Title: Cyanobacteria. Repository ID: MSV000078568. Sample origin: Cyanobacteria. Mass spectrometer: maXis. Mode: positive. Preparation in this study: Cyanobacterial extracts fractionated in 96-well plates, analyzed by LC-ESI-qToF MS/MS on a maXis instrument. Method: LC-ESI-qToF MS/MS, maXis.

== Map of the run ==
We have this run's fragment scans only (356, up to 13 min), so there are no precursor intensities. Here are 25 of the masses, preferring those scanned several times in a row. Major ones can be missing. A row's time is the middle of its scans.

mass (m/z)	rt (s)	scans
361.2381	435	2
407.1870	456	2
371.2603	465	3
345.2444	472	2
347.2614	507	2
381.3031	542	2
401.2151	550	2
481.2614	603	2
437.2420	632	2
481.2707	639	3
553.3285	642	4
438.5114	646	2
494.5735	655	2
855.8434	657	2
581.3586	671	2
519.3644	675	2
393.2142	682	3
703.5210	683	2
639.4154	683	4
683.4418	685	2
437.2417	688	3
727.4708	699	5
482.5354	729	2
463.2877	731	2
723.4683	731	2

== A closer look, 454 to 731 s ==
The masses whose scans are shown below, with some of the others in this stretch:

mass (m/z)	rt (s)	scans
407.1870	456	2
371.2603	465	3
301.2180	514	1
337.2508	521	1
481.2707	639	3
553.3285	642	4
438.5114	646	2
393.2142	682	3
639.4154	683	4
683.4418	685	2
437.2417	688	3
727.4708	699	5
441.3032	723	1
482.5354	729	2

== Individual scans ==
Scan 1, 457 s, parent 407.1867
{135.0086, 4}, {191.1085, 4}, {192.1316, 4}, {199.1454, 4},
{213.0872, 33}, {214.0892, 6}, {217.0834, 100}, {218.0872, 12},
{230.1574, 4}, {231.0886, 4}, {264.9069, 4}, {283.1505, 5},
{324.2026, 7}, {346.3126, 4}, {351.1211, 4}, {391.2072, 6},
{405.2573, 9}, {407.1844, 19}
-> Best ion formula, uncertain: C23H28NaO5+. A better scan would help confirm this. Estimated probability 0.64.
Annotated peaks:
  213.0872 C12H14NaO2+ (loss of C11H14O3)
  407.1844 C23H28NaO5+ precursor

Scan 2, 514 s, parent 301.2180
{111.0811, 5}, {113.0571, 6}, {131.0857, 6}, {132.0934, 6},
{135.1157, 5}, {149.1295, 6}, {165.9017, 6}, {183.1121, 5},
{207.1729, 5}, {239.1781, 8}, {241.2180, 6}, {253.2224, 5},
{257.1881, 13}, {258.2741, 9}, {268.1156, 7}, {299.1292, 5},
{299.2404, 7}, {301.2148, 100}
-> Best ion formula, uncertain: C20H29O2+.

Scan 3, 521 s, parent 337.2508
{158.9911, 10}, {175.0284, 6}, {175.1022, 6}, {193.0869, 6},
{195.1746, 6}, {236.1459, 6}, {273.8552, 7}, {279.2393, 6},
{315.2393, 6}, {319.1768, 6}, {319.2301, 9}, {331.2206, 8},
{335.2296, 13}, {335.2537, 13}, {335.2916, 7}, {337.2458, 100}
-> The ion is C22H34NaO+. This ion alone may not settle the call.

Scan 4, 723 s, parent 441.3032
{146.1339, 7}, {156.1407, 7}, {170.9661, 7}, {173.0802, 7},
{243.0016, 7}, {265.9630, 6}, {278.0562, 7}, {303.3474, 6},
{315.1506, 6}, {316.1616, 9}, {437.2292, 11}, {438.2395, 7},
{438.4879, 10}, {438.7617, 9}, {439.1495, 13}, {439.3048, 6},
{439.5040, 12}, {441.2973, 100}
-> Best ion formula, uncertain: C26H42NaO4+. A better scan would help confirm this.

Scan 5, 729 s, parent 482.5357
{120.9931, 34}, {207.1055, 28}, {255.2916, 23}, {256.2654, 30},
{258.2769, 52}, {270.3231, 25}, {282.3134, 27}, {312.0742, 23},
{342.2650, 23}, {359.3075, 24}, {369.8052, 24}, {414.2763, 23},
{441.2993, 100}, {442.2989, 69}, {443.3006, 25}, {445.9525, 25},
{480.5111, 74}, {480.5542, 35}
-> Best ion formula, uncertain: C32H68NO+. A better scan would help confirm this.

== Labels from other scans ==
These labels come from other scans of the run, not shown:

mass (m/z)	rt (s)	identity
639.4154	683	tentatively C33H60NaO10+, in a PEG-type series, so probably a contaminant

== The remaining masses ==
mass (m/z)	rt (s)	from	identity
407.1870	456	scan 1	tentatively C23H28NaO5+
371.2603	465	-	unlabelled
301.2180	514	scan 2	tentatively C20H29O2+
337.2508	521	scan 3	probably C22H34NaO+
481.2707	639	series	likely a PEG-type polymer or detergent, in a series with steps of C2H4O
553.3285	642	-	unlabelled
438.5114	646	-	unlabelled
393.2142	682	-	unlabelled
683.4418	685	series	likely a PEG-type polymer or detergent, in a series with steps of C2H4O
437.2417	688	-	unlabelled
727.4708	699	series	likely a PEG-type polymer or detergent, in a series with steps of C2H4O
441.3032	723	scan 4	tentatively C26H42NaO4+
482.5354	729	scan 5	tentatively C32H68NO+